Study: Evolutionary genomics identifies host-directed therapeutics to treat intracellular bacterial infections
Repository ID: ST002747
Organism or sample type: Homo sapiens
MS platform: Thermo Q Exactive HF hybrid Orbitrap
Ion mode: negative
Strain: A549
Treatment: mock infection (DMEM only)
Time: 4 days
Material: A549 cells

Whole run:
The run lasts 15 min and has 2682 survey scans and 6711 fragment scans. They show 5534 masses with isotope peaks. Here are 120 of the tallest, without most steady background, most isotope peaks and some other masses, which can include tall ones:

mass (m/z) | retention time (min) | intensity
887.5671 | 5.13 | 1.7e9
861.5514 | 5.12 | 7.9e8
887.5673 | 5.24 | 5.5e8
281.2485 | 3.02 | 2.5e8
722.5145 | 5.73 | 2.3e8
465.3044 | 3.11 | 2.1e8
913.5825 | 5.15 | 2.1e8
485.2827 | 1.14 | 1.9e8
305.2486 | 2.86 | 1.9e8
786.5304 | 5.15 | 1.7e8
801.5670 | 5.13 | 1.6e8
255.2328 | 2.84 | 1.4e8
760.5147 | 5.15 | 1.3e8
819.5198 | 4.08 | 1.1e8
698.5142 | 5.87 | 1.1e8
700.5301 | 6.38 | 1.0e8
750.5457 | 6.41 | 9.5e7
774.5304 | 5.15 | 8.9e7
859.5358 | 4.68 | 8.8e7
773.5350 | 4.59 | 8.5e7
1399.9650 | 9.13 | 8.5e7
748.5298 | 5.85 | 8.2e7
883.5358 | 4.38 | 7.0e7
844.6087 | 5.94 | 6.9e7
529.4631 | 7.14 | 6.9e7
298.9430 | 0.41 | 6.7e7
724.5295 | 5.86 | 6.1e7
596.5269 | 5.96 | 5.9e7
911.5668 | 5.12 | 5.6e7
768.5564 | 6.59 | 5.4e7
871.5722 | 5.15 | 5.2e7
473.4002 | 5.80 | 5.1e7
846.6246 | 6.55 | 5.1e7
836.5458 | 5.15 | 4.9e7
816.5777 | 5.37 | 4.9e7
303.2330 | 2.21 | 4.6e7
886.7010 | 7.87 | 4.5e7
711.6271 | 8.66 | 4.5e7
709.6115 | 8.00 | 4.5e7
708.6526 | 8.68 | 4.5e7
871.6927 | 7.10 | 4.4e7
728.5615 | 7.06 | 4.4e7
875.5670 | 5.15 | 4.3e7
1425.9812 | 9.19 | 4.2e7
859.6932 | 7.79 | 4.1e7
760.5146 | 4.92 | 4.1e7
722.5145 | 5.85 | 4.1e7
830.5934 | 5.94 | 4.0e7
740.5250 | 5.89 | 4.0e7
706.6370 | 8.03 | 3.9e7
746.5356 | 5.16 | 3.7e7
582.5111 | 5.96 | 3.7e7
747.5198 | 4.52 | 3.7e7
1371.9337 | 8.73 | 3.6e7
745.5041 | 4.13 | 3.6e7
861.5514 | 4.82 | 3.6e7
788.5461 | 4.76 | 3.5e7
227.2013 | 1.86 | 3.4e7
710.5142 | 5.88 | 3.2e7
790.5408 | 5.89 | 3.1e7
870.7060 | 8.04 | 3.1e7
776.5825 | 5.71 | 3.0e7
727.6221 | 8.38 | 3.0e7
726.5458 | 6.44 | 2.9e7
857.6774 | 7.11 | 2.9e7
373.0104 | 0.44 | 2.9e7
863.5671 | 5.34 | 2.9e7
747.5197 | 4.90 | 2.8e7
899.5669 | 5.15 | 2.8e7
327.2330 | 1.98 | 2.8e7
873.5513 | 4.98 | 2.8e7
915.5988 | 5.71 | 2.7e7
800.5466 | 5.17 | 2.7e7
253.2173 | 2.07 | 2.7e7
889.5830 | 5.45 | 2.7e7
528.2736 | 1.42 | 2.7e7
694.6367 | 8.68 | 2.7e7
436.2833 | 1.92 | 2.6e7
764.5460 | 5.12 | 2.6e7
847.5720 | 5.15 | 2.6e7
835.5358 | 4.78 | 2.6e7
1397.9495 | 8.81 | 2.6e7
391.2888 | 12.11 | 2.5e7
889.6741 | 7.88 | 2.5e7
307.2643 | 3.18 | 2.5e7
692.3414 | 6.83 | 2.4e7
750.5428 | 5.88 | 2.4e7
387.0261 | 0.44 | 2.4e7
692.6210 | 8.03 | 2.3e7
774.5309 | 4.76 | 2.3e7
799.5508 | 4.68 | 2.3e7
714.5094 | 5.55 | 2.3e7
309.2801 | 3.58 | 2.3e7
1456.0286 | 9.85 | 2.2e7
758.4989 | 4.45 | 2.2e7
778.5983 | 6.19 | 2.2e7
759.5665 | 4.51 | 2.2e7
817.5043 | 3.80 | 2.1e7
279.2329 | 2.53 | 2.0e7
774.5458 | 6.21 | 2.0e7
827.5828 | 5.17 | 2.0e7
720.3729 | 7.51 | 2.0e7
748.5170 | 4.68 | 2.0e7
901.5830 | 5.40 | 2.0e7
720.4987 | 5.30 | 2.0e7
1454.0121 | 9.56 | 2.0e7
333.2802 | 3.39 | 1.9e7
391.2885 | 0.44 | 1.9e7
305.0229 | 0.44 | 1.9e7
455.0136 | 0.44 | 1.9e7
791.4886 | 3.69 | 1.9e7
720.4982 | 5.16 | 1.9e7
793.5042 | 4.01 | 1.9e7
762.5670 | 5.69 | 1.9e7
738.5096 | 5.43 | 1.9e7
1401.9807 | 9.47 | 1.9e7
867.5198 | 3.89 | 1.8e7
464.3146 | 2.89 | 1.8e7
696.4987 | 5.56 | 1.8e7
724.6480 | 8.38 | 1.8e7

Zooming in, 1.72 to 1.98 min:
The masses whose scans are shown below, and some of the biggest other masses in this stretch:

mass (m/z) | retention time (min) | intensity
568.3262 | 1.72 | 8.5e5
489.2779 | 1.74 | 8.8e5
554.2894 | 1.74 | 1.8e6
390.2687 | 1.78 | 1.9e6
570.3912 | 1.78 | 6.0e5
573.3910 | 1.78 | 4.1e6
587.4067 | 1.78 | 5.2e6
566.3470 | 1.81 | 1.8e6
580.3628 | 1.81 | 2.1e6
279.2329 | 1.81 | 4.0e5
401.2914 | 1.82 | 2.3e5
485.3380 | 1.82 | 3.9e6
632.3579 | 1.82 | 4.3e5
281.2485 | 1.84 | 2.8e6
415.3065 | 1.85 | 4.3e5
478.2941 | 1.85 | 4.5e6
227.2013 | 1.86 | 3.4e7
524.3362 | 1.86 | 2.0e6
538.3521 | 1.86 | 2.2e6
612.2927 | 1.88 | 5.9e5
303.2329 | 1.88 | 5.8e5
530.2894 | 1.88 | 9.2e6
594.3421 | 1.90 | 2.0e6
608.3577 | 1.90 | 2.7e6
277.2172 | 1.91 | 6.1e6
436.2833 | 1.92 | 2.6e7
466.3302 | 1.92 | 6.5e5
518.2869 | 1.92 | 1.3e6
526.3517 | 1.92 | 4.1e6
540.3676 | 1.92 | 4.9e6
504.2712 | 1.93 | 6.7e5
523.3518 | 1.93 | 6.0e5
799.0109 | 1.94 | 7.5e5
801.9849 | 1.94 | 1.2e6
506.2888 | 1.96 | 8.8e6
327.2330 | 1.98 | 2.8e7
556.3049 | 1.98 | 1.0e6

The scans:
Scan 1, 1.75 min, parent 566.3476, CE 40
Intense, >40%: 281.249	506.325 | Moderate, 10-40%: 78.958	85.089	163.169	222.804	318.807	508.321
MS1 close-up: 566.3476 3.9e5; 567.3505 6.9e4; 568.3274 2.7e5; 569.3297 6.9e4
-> Fragments are those of a lysophosphatidylcholine. Mass fits LPC 18:1, C26H52NO7P, as [M+HCOO]-.
Peak assignments:
  78.958 O3P-
  281.249 C18H33O2-
  506.325 C25H49NO7P- loss of C2H4O2

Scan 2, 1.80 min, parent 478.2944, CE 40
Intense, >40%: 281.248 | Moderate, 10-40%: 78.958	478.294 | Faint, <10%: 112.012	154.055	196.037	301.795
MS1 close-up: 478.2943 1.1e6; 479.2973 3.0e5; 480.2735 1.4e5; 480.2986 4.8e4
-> [M-H]- of LPE 18:1, C23H46NO7P (rule-based lipid annotation).
Peak assignments:
  196.037 C5H11NO5P-
  281.248 C18H33O2-
  478.294 precursor

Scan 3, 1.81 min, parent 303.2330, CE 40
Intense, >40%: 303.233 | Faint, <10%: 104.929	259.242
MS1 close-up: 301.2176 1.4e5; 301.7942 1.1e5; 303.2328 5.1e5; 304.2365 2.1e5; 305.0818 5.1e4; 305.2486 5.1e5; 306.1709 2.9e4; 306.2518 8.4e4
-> Ion C20H31O2-, likely [M-H]- of C20H32O2; structure open. This scan alone may not settle the call.
Peak assignments:
  259.242 C19H31- loss of CO2
  303.233 precursor

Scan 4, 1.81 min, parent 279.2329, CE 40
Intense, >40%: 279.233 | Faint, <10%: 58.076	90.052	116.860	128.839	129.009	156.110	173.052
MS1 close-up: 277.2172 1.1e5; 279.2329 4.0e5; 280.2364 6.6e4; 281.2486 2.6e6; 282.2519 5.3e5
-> Best ion formula, uncertain: C18H31O2-. This scan alone may not settle the call.

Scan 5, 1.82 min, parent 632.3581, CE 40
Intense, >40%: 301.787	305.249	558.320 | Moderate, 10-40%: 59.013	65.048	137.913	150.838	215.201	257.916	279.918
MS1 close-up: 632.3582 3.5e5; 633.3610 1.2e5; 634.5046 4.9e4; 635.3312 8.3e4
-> Best ion formula, uncertain: C31H55NO10P-.

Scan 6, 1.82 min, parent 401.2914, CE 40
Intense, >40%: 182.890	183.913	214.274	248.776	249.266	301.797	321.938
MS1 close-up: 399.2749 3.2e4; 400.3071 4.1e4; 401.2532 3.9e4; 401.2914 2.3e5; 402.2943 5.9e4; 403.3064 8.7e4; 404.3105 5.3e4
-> Best ion formula, uncertain: C22H41O6-. Another ion of the same compound would help confirm this. Much of the strong signal is not assigned to this ion.

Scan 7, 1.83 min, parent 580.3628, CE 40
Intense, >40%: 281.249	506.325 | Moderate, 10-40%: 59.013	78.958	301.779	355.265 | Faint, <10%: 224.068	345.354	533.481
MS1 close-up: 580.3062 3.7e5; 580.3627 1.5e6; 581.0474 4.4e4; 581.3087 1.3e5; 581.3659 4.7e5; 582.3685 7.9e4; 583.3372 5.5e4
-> Comes out with scan 1, and together they fit one molecule, C26H52NO7P, as [M+HCOO]- there and [M+CH3COO]- here. Tentatively the lipid LPC 18:1 (C26H52NO7P, [M+CH3COO]-).
Peak assignments:
  281.249 C18H33O2-
  506.325 C25H49NO7P- loss of C3H6O2

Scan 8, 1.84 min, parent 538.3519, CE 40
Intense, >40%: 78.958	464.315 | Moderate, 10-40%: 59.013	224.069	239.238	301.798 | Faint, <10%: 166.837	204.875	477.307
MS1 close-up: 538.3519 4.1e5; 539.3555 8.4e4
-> Tentatively the lipid LPC O-16:1 (C24H50NO6P, [M+CH3COO]-).
Peak assignments:
  224.069 C7H15NO5P-
  239.238 C16H31O-
  464.315 C23H47NO6P- loss of C3H6O2

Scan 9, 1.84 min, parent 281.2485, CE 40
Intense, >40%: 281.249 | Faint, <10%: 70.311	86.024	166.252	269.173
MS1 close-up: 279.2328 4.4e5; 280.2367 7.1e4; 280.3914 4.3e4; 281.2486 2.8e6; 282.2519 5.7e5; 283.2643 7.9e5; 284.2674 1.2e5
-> Best ion formula, uncertain: C18H33O2-. This scan alone may not settle the call.

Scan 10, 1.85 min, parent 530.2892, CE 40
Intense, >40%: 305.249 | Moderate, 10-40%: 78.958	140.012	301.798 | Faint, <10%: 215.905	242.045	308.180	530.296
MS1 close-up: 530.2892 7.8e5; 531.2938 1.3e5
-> Best ion formula, uncertain: C26H45NO8P-.
Peak assignments:
  78.958 O3P-
  140.012 C2H7NO4P-
  242.045 C13H8NO4-
  305.249 C20H33O2-

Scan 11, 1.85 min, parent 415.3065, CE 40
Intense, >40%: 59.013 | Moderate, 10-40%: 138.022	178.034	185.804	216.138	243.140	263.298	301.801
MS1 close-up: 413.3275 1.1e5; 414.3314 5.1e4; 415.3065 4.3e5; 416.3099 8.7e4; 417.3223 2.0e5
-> Best ion formula, uncertain: C23H43O6-. This scan alone may not settle the call.

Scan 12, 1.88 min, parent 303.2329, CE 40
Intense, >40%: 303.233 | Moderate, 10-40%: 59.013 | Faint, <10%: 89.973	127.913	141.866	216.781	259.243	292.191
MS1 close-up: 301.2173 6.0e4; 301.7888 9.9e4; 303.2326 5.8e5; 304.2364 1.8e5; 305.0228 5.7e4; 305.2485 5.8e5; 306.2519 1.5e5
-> The ion is C20H31O2-. This scan alone may not settle the call.

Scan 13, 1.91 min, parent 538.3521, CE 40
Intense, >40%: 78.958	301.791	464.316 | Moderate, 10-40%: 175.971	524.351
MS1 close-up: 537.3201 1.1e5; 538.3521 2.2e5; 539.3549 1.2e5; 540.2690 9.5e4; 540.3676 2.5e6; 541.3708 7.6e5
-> Best ion formula, uncertain: C26H53NO8P-.

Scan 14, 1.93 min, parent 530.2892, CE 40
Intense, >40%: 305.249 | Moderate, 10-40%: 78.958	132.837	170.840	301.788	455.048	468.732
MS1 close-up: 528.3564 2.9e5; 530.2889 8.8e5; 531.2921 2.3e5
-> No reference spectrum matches. Tentative formulas, best first: C26H45NO8P- 0.27.

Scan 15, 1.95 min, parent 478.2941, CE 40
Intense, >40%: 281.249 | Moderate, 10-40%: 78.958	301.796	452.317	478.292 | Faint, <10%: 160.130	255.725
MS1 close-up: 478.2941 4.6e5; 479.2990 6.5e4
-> Ion C23H45NO7P-, likely [M-H]- of C23H46NO7P; structure open.
Peak assignments:
  281.249 C18H33O2-
  478.292 precursor

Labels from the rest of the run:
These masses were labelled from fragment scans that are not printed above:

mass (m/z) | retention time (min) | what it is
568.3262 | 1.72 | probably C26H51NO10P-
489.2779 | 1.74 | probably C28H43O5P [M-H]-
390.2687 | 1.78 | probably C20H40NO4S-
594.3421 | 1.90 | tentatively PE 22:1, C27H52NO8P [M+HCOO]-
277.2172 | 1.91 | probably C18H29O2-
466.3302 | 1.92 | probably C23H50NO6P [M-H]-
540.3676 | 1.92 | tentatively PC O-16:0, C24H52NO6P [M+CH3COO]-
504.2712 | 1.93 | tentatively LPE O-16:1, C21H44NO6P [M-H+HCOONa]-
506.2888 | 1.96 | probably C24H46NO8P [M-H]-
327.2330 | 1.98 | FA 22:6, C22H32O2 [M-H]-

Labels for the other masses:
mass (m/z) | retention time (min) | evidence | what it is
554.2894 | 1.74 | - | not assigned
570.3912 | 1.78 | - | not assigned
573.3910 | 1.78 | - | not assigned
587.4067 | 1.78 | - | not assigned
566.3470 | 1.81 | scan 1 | LPC 18:1, C26H52NO7P [M+HCOO]-
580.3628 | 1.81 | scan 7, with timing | probably [M+CH3COO]- of the molecule that gives 566.3470 (LPC 18:1)
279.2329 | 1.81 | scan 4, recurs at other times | tentatively C18H31O2- (perhaps background, or a peak's tail)
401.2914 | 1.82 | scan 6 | tentatively C22H41O6- (the spectrum may be mixed)
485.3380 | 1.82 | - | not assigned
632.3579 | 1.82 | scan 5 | tentatively C31H55NO10P-
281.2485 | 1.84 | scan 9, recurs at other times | tentatively C18H33O2- (perhaps background, or a peak's tail)
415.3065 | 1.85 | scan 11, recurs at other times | tentatively C23H43O6- (perhaps background, or a peak's tail)
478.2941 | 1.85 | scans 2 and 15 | LPE 18:1, C23H46NO7P [M-H]-
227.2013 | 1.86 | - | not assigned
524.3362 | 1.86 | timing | probably [M+HCOO]- of the molecule that gives 538.3521 (tentatively LPC O-16:1)
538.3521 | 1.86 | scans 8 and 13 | tentatively LPC O-16:1, C24H50NO6P [M+CH3COO]-
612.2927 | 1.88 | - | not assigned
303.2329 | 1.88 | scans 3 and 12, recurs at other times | probably C20H32O2 [M-H]- (perhaps background, or a peak's tail)
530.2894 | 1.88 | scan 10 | tentatively C26H45NO8P-
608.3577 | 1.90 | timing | probably [M+CH3COO]- of the molecule that gives 594.3421 (tentatively PE 22:1)
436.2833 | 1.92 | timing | probably [M-H]- of the molecule that gives 504.2712 (tentatively LPE O-16:1)
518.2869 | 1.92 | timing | probably [M-H+CH3COONa]- of the molecule that gives 504.2712 (tentatively LPE O-16:1)
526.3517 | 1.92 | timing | probably [M+HCOO]- of the molecule that gives 540.3676 (tentatively PC O-16:0)
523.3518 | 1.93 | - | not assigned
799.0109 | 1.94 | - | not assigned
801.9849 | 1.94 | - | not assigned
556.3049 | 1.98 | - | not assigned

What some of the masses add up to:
- At 1.81 min, 2 masses probably come from one molecule, LPC 18:1 (C26H52NO7P): 566.3470 [M+HCOO]- and 580.3628 [M+CH3COO]-.
- At 1.86 min, 2 masses probably come from one molecule, tentatively LPC O-16:1 (C24H50NO6P): 538.3521 [M+CH3COO]- and 524.3362 [M+HCOO]-.
- At 1.90 min, 2 masses probably come from one molecule, tentatively PE 22:1 (C27H52NO8P): 594.3421 [M+HCOO]- and 608.3577 [M+CH3COO]-.
- At 1.92 min, 2 masses probably come from one molecule, tentatively PC O-16:0 (C24H52NO6P): 540.3676 [M+CH3COO]- and 526.3517 [M+HCOO]-.
- At 1.93 min, 3 masses probably come from one molecule, tentatively LPE O-16:1 (C21H44NO6P): 504.2712 [M-H+HCOONa]-, 436.2833 [M-H]- and 518.2869 [M-H+CH3COONa]-.